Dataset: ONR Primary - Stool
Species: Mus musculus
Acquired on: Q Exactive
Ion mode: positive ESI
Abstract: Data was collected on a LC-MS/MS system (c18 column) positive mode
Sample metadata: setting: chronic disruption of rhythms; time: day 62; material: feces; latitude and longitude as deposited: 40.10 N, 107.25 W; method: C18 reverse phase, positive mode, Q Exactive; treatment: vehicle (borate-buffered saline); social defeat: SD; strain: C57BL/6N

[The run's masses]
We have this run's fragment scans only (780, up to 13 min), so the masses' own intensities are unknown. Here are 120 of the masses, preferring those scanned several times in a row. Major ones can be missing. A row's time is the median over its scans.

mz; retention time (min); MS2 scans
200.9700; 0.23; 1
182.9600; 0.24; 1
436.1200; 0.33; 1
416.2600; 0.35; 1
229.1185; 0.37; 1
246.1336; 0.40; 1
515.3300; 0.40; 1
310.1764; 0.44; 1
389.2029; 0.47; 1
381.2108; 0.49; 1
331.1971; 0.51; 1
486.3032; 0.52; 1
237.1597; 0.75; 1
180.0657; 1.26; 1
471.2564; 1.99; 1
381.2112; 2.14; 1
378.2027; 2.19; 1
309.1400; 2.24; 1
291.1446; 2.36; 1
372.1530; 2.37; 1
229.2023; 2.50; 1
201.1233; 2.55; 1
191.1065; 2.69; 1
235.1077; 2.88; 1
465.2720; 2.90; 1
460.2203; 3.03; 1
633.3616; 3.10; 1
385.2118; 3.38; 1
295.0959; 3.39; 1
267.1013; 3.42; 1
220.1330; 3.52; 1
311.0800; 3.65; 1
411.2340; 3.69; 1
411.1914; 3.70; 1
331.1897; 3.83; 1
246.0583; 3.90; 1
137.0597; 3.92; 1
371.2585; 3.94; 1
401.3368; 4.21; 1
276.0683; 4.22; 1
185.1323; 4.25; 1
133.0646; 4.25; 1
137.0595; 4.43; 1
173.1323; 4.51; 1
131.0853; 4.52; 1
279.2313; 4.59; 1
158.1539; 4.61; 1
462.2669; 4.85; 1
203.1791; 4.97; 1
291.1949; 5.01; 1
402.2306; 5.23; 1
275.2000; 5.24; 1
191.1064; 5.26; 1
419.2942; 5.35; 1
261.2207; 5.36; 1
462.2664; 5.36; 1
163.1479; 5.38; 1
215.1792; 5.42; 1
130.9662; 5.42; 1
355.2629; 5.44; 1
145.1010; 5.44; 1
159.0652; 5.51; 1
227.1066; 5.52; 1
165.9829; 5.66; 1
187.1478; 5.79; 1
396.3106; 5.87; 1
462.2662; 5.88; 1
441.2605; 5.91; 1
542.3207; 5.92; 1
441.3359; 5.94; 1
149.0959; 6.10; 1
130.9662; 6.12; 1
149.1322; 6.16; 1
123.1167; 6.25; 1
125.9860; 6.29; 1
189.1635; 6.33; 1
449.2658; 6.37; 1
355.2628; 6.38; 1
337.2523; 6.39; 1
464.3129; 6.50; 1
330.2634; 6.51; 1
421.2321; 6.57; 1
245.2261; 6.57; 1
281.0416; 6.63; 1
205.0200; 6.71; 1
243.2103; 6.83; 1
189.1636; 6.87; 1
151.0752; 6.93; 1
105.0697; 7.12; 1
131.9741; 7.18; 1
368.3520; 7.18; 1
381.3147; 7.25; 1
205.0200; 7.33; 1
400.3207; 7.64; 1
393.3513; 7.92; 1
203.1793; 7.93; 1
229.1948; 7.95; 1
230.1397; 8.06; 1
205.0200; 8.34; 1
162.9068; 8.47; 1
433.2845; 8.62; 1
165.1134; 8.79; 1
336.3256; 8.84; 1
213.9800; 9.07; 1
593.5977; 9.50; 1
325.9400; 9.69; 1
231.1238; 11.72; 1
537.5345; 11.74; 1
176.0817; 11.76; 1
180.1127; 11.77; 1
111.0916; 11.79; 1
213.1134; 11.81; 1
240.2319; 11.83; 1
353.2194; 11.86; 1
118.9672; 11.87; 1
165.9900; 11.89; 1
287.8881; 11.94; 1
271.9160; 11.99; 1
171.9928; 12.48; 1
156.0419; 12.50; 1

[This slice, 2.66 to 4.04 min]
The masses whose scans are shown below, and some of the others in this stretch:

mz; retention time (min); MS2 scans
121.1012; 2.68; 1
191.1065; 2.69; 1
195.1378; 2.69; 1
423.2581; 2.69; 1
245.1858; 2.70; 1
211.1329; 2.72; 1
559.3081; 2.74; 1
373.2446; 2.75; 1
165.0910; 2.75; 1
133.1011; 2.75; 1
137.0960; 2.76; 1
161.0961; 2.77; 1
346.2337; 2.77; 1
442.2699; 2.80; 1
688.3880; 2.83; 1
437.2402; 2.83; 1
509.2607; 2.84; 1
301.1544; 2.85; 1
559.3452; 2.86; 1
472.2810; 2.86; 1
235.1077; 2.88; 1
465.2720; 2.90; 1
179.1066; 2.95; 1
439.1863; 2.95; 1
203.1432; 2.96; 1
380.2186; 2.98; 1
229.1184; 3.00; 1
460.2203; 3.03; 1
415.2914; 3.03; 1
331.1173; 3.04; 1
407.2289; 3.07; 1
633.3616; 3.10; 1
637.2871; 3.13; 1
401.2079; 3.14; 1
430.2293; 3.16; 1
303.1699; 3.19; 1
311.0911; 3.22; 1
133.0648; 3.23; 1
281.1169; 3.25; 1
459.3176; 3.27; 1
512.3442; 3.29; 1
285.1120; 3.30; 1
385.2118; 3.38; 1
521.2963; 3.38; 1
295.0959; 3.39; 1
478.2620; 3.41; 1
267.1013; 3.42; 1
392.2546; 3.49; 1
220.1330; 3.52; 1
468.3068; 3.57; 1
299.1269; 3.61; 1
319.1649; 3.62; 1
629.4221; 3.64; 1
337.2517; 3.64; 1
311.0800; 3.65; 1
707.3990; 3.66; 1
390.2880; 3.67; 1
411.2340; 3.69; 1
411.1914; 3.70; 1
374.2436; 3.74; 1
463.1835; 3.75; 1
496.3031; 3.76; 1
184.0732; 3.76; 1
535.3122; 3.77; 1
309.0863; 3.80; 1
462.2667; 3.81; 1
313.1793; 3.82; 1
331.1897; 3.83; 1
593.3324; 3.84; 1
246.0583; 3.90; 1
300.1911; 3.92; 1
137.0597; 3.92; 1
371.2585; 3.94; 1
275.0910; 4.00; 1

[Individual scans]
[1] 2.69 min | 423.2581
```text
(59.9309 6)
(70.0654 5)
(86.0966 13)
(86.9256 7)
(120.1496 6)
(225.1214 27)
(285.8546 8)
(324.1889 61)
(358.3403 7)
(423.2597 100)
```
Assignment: Likely formula C19H36N4O5 ([M+Na]+, ion C19H36N4NaO5+).
Peaks:
  423.2597 C19H36N4NaO5+ precursor
  324.1889 C14H27N3NaO4+
  225.1214 C9H18N2NaO3+
  86.0966 C5H12N+
  70.0654 C4H8N+

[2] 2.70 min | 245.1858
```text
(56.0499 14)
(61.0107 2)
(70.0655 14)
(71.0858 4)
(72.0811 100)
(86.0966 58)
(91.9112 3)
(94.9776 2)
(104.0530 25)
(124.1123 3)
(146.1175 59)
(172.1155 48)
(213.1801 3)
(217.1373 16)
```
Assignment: Likely formula C12H24N2O3 ([M+H]+, ion C12H25N2O3+). Likely class: Carboxylic acids and derivatives.
Peaks:
  146.1175 C7H16NO2+
  86.0966 C5H12N+
  72.0811 C4H10N+
  70.0655 C4H8N+
  56.0499 C3H6N+

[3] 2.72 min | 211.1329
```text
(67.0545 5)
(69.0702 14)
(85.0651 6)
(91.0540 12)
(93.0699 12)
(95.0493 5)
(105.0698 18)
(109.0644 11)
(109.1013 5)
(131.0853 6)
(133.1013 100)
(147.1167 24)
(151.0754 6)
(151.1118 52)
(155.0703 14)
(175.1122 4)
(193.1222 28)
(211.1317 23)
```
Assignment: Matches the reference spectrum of Jasmonic acid. Formula C12H18O3, ion [M+H]+, structure CCC=CCC1C(=O)CCC1CC(=O)O. Class: Lipids and lipid-like molecules > Fatty Acyls.
Peaks:
  211.1317 C12H19O3+ precursor
  193.1222 C12H17O2+
  175.1122 C12H15O+
  155.0703 C8H11O3+ (*CC1C(=O)CCC1CC(=O)O)
  151.1118 C10H15O+ (*C1CCC(=O)C1CC=CCC)
  151.0754 C9H11O2+
  147.1167 C11H15+
  133.1013 C10H13+
  131.0853 C10H11+
  109.1013 C8H13+
  109.0644 C7H9O+
  105.0698 C8H9+
  95.0493 C6H7O+
  93.0699 C7H9+
  91.0540 C7H7+
  85.0651 C5H9O+
  69.0702 C5H9+ (*CC=CCC)
  67.0545 C5H7+

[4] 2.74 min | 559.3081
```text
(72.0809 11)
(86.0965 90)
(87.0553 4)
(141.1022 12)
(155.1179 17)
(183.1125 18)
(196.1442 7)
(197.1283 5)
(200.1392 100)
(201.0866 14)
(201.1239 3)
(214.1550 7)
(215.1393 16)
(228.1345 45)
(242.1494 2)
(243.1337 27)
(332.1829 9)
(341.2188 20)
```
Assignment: Likely formula C24H42N6O9 ([M+H]+, ion C24H43N6O9+).
Peaks:
  341.2188 C16H29N4O4+
  243.1337 C11H19N2O4+
  228.1345 C10H18N3O3+
  215.1393 C10H19N2O3+
  214.1550 C10H20N3O2+
  201.0866 C8H13N2O4+
  200.1392 C9H18N3O2+
  197.1283 C10H17N2O2+
  196.1442 C10H18N3O+
  183.1125 C9H15N2O2+
  155.1179 C8H15N2O+
  141.1022 C7H13N2O+
  87.0553 C3H7N2O+
  86.0965 C5H12N+
  72.0809 C4H10N+

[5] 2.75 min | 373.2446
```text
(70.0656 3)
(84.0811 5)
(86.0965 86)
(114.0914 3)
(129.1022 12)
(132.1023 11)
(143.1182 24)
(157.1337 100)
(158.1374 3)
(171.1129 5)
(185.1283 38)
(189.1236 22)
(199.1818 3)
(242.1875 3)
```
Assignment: Likely formula C17H32N4O5 ([M+H]+, ion C17H33N4O5+). Likely class: Polypeptides.
Peaks:
  189.1236 C8H17N2O3+
  185.1283 C9H17N2O2+
  171.1129 C8H15N2O2+
  157.1337 C8H17N2O+
  143.1182 C7H15N2O+
  132.1023 C6H14NO2+
  129.1022 C6H13N2O+
  86.0965 C5H12N+
  84.0811 C5H10N+

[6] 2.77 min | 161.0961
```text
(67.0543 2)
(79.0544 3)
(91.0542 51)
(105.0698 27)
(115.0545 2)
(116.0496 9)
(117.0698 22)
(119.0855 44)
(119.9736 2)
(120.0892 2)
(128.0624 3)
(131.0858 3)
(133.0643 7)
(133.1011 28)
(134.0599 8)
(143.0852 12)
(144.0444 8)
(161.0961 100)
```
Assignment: Ion formula C11H13O+; adduct and structure open.
Peaks:
  161.0961 C11H13O+ precursor
  143.0852 C11H11+
  133.1011 C10H13+
  133.0643 C9H9O+
  131.0858 C10H11+
  119.0855 C9H11+
  117.0698 C9H9+
  105.0698 C8H9+
  91.0542 C7H7+
  79.0544 C6H7+
  67.0543 C5H7+

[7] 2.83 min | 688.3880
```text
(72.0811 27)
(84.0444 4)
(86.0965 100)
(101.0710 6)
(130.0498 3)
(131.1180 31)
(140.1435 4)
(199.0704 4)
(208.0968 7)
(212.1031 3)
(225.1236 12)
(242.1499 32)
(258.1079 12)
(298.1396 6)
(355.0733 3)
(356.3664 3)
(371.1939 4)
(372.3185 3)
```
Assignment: Likely formula C30H53N7O11 ([M+H]+, ion C30H54N7O11+).
Peaks:
  298.1396 C13H20N3O5+
  258.1079 C10H16N3O5+
  242.1499 C11H20N3O3+
  225.1236 C11H17N2O3+
  208.0968 C11H14NO3+
  131.1180 C6H15N2O+
  101.0710 C4H9N2O+
  86.0965 C5H12N+
  84.0444 C4H6NO+
  72.0811 C4H10N+

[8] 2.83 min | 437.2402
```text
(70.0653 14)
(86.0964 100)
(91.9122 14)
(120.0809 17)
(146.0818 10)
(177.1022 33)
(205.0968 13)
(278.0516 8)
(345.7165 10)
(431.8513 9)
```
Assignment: Likely formula C21H32N4O6 ([M+H]+, ion C21H33N4O6+). Likely class: Polypeptides.
Peaks:
  205.0968 C11H13N2O2+
  177.1022 C10H13N2O+
  146.0818 C6H12NO3+
  120.0809 C8H10N+
  86.0964 C5H12N+
  70.0653 C4H8N+

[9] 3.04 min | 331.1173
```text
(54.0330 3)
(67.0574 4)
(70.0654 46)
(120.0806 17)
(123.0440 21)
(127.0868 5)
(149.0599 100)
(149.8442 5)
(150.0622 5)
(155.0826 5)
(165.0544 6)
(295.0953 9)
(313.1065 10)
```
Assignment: Fragments with one fitting formula: 123.0440 C7H7O2+, 120.0806 C8H10N+, 70.0654 C4H8N+. No formula scored well. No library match.

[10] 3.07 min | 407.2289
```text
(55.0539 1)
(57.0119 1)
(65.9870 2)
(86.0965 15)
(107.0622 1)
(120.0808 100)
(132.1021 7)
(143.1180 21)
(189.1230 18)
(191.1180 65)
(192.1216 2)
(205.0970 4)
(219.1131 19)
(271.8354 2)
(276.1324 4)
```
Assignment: Likely formula C20H30N4O5 ([M+H]+, ion C20H31N4O5+). Likely class: Polypeptides.
Peaks:
  219.1131 C12H15N2O2+
  191.1180 C11H15N2O+
  189.1230 C8H17N2O3+
  143.1180 C7H15N2O+
  132.1021 C6H14NO2+
  120.0808 C8H10N+
  86.0965 C5H12N+
Structure candidates for C20H30N4O5 [M+H]+, most likely first:
  CCC(C)C(NC(=O)CNC(=O)C(Cc1ccccc1)NC(=O)C(C)N)C(=O)O (in silico), p=10%
  CC(C)CC(NC(=O)CNC(=O)C(Cc1ccccc1)NC(=O)C(C)N)C(=O)O (in silico), p=3%
  something else, p=87%

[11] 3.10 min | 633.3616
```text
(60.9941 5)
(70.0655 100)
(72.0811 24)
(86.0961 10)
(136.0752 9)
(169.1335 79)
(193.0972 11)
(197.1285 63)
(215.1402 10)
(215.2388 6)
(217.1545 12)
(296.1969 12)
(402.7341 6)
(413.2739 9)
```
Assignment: Likely formula C31H48N6O8 ([M+H]+, ion C31H49N6O8+). Likely class: Polypeptides.
Peaks:
  296.1969 C15H26N3O3+
  217.1545 C10H21N2O3+
  197.1285 C10H17N2O2+
  193.0972 C10H13N2O2+
  169.1335 C9H17N2O+
  136.0752 C8H10NO+
  86.0961 C5H12N+
  72.0811 C4H10N+
  70.0655 C4H8N+
Structure candidates for C31H48N6O8 [M+H]+, most likely first:
  CC(C)C(NC(=O)C(NC(=O)C(NC(=O)C1CCCN1C(=O)C(Cc1ccc(O)cc1)NC(=O)CN)C(C)C)C(C)C)C(=O)O (in silico), p=22%
  something else, p=78%

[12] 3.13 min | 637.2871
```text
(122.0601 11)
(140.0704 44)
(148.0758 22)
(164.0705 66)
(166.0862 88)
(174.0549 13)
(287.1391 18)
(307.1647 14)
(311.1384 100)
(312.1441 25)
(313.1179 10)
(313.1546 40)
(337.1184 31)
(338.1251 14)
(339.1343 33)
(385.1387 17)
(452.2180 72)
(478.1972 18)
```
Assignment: Ion formula probably C33H41N4O9+. A better scan would help confirm this.
Peaks:
  478.1972 C26H28N3O6+
  452.2180 C25H30N3O5+
  385.1387 C20H21N2O6+
  339.1343 C19H19N2O4+
  338.1251 C19H18N2O4+•
  337.1184 C19H17N2O4+
  313.1546 C18H21N2O3+
  313.1179 C17H17N2O4+
  311.1384 C18H19N2O3+
  307.1647 C16H23N2O4+
  287.1391 C16H19N2O3+
  174.0549 C10H8NO2+
  166.0862 C9H12NO2+
  164.0705 C9H10NO2+
  148.0758 C9H10NO+
  140.0704 C7H10NO2+
  122.0601 C7H8NO+

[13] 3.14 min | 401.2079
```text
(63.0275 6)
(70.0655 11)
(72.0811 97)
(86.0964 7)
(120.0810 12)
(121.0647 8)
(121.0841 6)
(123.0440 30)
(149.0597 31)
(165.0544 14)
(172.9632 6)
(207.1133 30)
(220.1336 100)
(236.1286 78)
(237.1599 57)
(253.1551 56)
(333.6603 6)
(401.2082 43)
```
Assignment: Likely formula C22H28N2O5 ([M+H]+, ion C22H29N2O5+). Likely class: Phenols.
Peaks:
  401.2082 C22H29N2O5+ precursor
  253.1551 C13H21N2O3+
  237.1599 C13H21N2O2+
  236.1286 C13H18NO3+
  220.1336 C13H18NO2+
  207.1133 C11H15N2O2+
  165.0544 C9H9O3+
  149.0597 C9H9O2+
  123.0440 C7H7O2+
  121.0647 C8H9O+
  120.0810 C8H10N+
  86.0964 C5H12N+
  72.0811 C4H10N+
  70.0655 C4H8N+
Structure candidates for C22H28N2O5 [M+H]+, most likely first:
  O=C(CCc1ccc(O)cc1)NCCCCNC(=O)CCc1ccc(O)c(O)c1 (in silico), p=21%
  something else, p=79%

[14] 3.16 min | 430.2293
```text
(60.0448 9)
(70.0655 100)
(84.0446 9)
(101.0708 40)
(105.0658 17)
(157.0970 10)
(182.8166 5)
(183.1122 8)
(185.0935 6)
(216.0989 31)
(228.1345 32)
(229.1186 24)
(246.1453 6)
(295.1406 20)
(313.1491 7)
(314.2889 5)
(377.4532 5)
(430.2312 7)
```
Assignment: Likely formula C18H31N5O7 ([M+H]+, ion C18H32N5O7+).
Peaks:
  430.2312 C18H32N5O7+ precursor
  295.1406 C13H19N4O4+
  246.1453 C10H20N3O4+
  229.1186 C10H17N2O4+
  228.1345 C10H18N3O3+
  183.1122 C9H15N2O2+
  157.0970 C7H13N2O2+
  105.0658 C3H9N2O2+
  101.0708 C4H9N2O+
  84.0446 C4H6NO+
  70.0655 C4H8N+
  60.0448 C2H6NO+
Structure candidates for C18H31N5O7 [M+H]+, most likely first:
  CC(C)C(NC(=O)C(CCC(N)=O)NC(=O)C(CO)NC(=O)C1CCCN1)C(=O)O (in silico), p=21%
  something else, p=79%

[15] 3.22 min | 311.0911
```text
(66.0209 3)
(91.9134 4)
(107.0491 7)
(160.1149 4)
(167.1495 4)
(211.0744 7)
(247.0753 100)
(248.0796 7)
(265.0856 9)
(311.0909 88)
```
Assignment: Ion formula C18H15O5+; adduct and structure open.
Peaks:
  311.0909 C18H15O5+ precursor
  265.0856 C17H13O3+
  247.0753 C17H11O2+
  211.0744 C14H11O2+
  107.0491 C7H7O+

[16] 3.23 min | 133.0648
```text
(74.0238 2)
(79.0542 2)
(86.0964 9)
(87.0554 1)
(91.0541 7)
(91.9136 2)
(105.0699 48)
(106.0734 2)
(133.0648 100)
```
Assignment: Losses from the precursor: CO to 105.0699, C2H2O to 91.0541. Fragments with one fitting formula: 105.0699 C8H9+, 91.0541 C7H7+, 86.0964 C5H12N+. No formula scored well. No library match.

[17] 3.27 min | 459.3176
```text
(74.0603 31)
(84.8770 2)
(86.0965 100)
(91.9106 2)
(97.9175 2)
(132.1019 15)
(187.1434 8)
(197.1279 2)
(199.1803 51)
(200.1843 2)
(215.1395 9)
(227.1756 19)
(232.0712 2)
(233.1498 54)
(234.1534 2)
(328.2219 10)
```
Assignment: Likely formula C22H42N4O6 ([M+H]+, ion C22H43N4O6+). Likely class: Polypeptides.
Peaks:
  328.2219 C16H30N3O4+
  233.1498 C10H21N2O4+
  227.1756 C12H23N2O2+
  215.1395 C10H19N2O3+
  199.1803 C11H23N2O+
  187.1434 C9H19N2O2+
  132.1019 C6H14NO2+
  86.0965 C5H12N+
  74.0603 C3H8NO+

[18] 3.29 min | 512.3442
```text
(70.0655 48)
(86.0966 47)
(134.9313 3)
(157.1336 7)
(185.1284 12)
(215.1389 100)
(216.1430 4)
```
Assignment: Ion formula C25H46N5O6+; adduct and structure open. Likely class: Polypeptides.
Peaks:
  215.1389 C10H19N2O3+
  185.1284 C9H17N2O2+
  157.1336 C8H17N2O+
  86.0966 C5H12N+
  70.0655 C4H8N+

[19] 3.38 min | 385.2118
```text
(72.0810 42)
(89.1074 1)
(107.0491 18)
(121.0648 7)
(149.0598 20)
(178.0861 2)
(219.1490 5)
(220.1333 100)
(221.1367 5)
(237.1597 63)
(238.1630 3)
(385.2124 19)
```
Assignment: Ion formula C22H29N2O4+; adduct and structure open.
Peaks:
  385.2124 C22H29N2O4+ precursor
  237.1597 C13H21N2O2+
  220.1333 C13H18NO2+
  219.1490 C13H19N2O+
  149.0598 C9H9O2+
  121.0648 C8H9O+
  107.0491 C7H7O+
  72.0810 C4H10N+

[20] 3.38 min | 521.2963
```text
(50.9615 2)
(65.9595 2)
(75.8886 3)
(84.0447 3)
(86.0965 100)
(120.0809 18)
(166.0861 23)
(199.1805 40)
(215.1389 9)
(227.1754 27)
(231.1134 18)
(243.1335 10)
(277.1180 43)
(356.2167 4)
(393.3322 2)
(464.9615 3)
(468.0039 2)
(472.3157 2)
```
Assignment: Likely formula C26H40N4O7 ([M+H]+, ion C26H41N4O7+).
Peaks:
  356.2167 C17H30N3O5+
  277.1180 C14H17N2O4+
  243.1335 C11H19N2O4+
  231.1134 C13H15N2O2+
  227.1754 C12H23N2O2+
  215.1389 C10H19N2O3+
  199.1805 C11H23N2O+
  166.0861 C9H12NO2+
  120.0809 C8H10N+
  86.0965 C5H12N+
Structure candidates for C26H40N4O7 [M+H]+, most likely first:
  CCC(C)C(N)C(=O)NC(C(=O)NC(CCC(=O)O)C(=O)NC(Cc1ccccc1)C(=O)O)C(C)CC (in silico), p=11%
  CCC(C)C(N)C(=O)NC(CC(C)C)C(=O)NC(CCC(=O)O)C(=O)NC(Cc1ccccc1)C(=O)O (in silico), p=4%
  CCC(C)C(NC(=O)C(N)CC(C)C)C(=O)NC(CCC(=O)O)C(=O)NC(Cc1ccccc1)C(=O)O (in silico), p=4%
  something else, p=81%

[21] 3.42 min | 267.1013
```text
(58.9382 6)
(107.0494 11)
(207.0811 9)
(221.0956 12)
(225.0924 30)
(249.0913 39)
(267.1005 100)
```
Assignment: Ion formula C17H15O3+; adduct and structure open.
Peaks:
  267.1005 C17H15O3+ precursor
  249.0913 C17H13O2+
  221.0956 C16H13O+
  207.0811 C15H11O+
  107.0494 C7H7O+

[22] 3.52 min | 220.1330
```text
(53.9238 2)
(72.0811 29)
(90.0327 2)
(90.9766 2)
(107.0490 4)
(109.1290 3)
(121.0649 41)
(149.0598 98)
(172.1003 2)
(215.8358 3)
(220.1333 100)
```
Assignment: Ion formula C13H18NO2+; adduct and structure open.
Peaks:
  220.1333 C13H18NO2+ precursor
  149.0598 C9H9O2+
  121.0649 C8H9O+
  107.0490 C7H7O+
  72.0811 C4H10N+

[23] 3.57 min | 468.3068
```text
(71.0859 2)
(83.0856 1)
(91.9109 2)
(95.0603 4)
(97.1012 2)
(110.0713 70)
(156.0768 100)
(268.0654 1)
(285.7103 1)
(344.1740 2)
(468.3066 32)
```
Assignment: Ion formula C24H42N3O6+; adduct and structure open. Likely class: Carboxylic acids and derivatives.
Peaks:
  468.3066 C24H42N3O6+ precursor
  156.0768 C6H10N3O2+
  110.0713 C5H8N3+

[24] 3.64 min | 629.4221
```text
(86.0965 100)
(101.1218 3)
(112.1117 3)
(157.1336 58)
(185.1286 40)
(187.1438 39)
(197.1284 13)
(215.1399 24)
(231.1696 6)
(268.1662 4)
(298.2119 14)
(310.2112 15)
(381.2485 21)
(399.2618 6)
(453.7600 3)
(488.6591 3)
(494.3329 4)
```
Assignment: Likely formula C30H56N6O8 ([M+H]+, ion C30H57N6O8+).
Peaks:
  298.2119 C15H28N3O3+
  268.1662 C13H22N3O3+
  231.1696 C11H23N2O3+
  215.1399 C10H19N2O3+
  197.1284 C10H17N2O2+
  187.1438 C9H19N2O2+
  185.1286 C9H17N2O2+
  157.1336 C8H17N2O+
  86.0965 C5H12N+

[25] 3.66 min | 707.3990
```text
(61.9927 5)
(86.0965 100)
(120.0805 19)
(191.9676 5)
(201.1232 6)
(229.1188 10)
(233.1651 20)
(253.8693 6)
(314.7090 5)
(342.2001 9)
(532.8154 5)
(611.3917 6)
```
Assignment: Likely formula C34H54N6O10 ([M+H]+, ion C34H55N6O10+). Likely class: Carboxylic acids and derivatives.
Peaks:
  233.1651 C14H21N2O+
  201.1232 C9H17N2O3+
  120.0805 C8H10N+
  86.0965 C5H12N+

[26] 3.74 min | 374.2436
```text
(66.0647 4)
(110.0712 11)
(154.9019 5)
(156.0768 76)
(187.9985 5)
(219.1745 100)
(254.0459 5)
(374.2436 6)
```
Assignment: Likely formula C21H31N3O3 ([M+H]+, ion C21H32N3O3+). Likely class: Carboxylic acids and derivatives.
Peaks:
  374.2436 C21H32N3O3+ precursor
  219.1745 C15H23O+
  156.0768 C6H10N3O2+
  110.0712 C5H8N3+
Structure candidates for C21H31N3O3 [M+H]+, most likely first:
  CC(C)(C)c1cc(CNC(Cc2cnc[nH]2)C(=O)O)cc(C(C)(C)C)c1O (in silico), p=20%
  something else, p=80%

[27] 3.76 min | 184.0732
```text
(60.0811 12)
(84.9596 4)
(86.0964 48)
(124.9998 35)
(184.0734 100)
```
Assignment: Ion formula C5H15NO4P+; adduct and structure open. Possibly formed in the source.
Peaks:
  184.0734 C5H15NO4P+ precursor
  124.9998 C2H6O4P+
  86.0964 C5H12N+
  60.0811 C3H10N+

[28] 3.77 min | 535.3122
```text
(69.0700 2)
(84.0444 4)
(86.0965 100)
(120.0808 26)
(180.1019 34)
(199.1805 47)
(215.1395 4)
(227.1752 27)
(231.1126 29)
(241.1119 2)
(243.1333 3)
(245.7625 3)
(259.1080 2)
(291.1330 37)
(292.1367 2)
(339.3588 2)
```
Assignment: Ion formula C27H43N4O7+; adduct and structure open.
Peaks:
  291.1330 C15H19N2O4+
  231.1126 C13H15N2O2+
  227.1752 C12H23N2O2+
  215.1395 C10H19N2O3+
  199.1805 C11H23N2O+
  180.1019 C10H14NO2+
  120.0808 C8H10N+
  86.0965 C5H12N+
  84.0444 C4H6NO+

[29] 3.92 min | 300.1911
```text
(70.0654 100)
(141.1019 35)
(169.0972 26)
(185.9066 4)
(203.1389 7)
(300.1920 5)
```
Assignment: Likely formula C14H25N3O4 ([M+H]+, ion C14H26N3O4+).
Peaks:
  300.1920 C14H26N3O4+ precursor
  203.1389 C9H19N2O3+
  169.0972 C8H13N2O2+
  141.1019 C7H13N2O+
  70.0654 C4H8N+
Structure candidates for C14H25N3O4 [M+H]+, most likely first:
  Ala-Pro-Leu, CC(C)CC(NC(=O)C1CCCN1C(=O)C(C)N)C(=O)O, p=33%
  Pro-Ala-Ile, CCC(C)C(NC(=O)C(C)NC(=O)C1CCCN1)C(=O)O, p=12%
  Ala-Pro-Ile, CCC(C)C(NC(=O)C1CCCN1C(=O)C(C)N)C(=O)O, p=5%
  something else, p=50%

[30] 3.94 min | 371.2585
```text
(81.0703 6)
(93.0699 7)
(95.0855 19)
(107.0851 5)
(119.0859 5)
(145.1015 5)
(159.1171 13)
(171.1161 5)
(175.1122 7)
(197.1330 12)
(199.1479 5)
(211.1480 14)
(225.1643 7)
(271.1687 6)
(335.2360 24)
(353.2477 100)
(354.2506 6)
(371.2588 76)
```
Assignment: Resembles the [M+H]+ spectrum of 9-acetyl-17-hydroxy-10,14-dimethyl-20-oxahexacyclo[11.9.0.0<2,10>.0<4,9>.0<14, 19>.0<19,21>]docosane (CC(=O)C12CCCCC1CC1C3CC4OC45CC(O)CCC5(C)C3CCC12C, m/z 387.2894); the precursor differs by -CH4. (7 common, 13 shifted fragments) That gives C24H34O3 ([M+H]+). Treat the relationship as a lead only.
Peaks:
  371.2588 C24H35O3+ precursor
  353.2477 C24H33O2+
  335.2360 C24H31O+
  225.1643 C17H21+
  211.1480 C16H19+
  199.1479 C15H19+
  197.1330 C15H17+
  175.1122 C12H15O+
  171.1161 C13H15+
  159.1171 C12H15+
  145.1015 C11H13+
  119.0859 C9H11+
  107.0851 C8H11+
  95.0855 C7H11+
  93.0699 C7H9+
  81.0703 C6H9+

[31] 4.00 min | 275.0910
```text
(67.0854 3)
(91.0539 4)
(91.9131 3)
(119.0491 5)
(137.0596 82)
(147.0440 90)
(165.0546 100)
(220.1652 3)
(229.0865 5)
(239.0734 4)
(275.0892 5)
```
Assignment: Likely formula C15H14O5 ([M+H]+, ion C15H15O5+). Likely class: Stilbenes.
Peaks:
  275.0892 C15H15O5+ precursor
  229.0865 C14H13O3+
  165.0546 C9H9O3+
  147.0440 C9H7O2+
  137.0596 C8H9O2+
  119.0491 C8H7O+
Structure candidates for C15H14O5 [M+H]+, most likely first:
  1,2-bis(3,4-dihydroxyphenyl)propan-1-one, CC(C(=O)c1ccc(O)c(O)c1)c1ccc(O)c(O)c1, p=18%
  something else, p=82%

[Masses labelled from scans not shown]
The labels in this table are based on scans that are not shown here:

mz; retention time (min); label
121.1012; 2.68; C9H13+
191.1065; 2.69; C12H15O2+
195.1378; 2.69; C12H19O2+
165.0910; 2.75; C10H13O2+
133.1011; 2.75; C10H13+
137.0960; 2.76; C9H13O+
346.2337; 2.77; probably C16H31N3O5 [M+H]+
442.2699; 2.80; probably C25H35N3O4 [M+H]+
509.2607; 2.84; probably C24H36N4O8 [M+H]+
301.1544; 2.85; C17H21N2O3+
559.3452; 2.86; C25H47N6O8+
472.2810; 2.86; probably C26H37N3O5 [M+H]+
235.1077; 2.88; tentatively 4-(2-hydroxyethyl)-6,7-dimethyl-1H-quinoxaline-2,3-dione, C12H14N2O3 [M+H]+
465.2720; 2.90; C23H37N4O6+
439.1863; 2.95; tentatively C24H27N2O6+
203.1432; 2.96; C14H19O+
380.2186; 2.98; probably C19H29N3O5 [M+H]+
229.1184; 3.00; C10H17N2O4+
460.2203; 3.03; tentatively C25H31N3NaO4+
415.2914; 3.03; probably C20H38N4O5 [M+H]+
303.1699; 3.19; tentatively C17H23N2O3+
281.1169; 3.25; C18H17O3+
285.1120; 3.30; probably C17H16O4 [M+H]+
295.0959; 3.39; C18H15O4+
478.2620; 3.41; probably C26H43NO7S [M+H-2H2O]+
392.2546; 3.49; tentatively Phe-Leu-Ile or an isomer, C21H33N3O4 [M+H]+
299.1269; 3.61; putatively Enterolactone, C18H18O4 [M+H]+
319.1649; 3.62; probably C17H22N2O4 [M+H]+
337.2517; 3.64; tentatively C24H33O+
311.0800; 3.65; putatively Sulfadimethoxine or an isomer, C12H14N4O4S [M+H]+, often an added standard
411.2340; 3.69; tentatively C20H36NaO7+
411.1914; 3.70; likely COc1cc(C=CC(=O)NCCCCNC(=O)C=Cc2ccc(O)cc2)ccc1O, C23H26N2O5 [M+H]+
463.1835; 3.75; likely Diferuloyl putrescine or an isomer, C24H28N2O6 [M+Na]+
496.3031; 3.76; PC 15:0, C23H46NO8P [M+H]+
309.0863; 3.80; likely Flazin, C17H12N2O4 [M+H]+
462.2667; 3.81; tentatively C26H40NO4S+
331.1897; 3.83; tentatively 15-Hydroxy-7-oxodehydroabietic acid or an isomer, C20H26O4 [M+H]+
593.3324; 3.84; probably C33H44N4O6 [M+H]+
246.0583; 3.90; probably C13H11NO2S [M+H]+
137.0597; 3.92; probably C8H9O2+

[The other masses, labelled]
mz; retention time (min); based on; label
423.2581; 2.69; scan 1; probably C19H36N4O5 [M+Na]+
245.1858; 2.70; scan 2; probably C12H24N2O3 [M+H]+
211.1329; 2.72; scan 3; putatively Jasmonic acid, C12H18O3 [M+H]+
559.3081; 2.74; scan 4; probably C24H42N6O9 [M+H]+
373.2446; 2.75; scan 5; probably C17H32N4O5 [M+H]+
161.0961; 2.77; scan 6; C11H13O+
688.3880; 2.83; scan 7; probably C30H53N7O11 [M+H]+
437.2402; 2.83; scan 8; probably C21H32N4O6 [M+H]+
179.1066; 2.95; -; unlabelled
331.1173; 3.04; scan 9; unlabelled
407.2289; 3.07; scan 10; probably C20H30N4O5 [M+H]+
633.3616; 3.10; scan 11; probably C31H48N6O8 [M+H]+
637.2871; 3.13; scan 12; tentatively C33H41N4O9+
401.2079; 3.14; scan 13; probably C22H28N2O5 [M+H]+
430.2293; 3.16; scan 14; probably C18H31N5O7 [M+H]+
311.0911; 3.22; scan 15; C18H15O5+
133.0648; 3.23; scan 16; unlabelled
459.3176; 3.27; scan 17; probably C22H42N4O6 [M+H]+
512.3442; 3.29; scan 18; C25H46N5O6+
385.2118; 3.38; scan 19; C22H29N2O4+
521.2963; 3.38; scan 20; probably C26H40N4O7 [M+H]+
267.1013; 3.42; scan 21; C17H15O3+
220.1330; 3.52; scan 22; C13H18NO2+
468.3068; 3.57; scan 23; C24H42N3O6+
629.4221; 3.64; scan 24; probably C30H56N6O8 [M+H]+
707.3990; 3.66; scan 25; probably C34H54N6O10 [M+H]+
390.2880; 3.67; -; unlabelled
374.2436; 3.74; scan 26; probably C21H31N3O3 [M+H]+
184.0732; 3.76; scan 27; C5H15NO4P+
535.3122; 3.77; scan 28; C27H43N4O7+
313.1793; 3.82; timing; probably [M+H-H2O]+ of the molecule that gives 331.1897 (tentatively 15-Hydroxy-7-oxodehydroabietic acid or an isomer)
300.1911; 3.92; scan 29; probably C14H25N3O4 [M+H]+
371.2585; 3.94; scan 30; probably C24H34O3 [M+H]+
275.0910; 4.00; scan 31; probably C15H14O5 [M+H]+

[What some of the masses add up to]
- At 3.83 min, 2 masses probably come from one molecule, tentatively 15-Hydroxy-7-oxodehydroabietic acid or an isomer (C20H26O4): 331.1897 [M+H]+ and 313.1793 [M+H-H2O]+.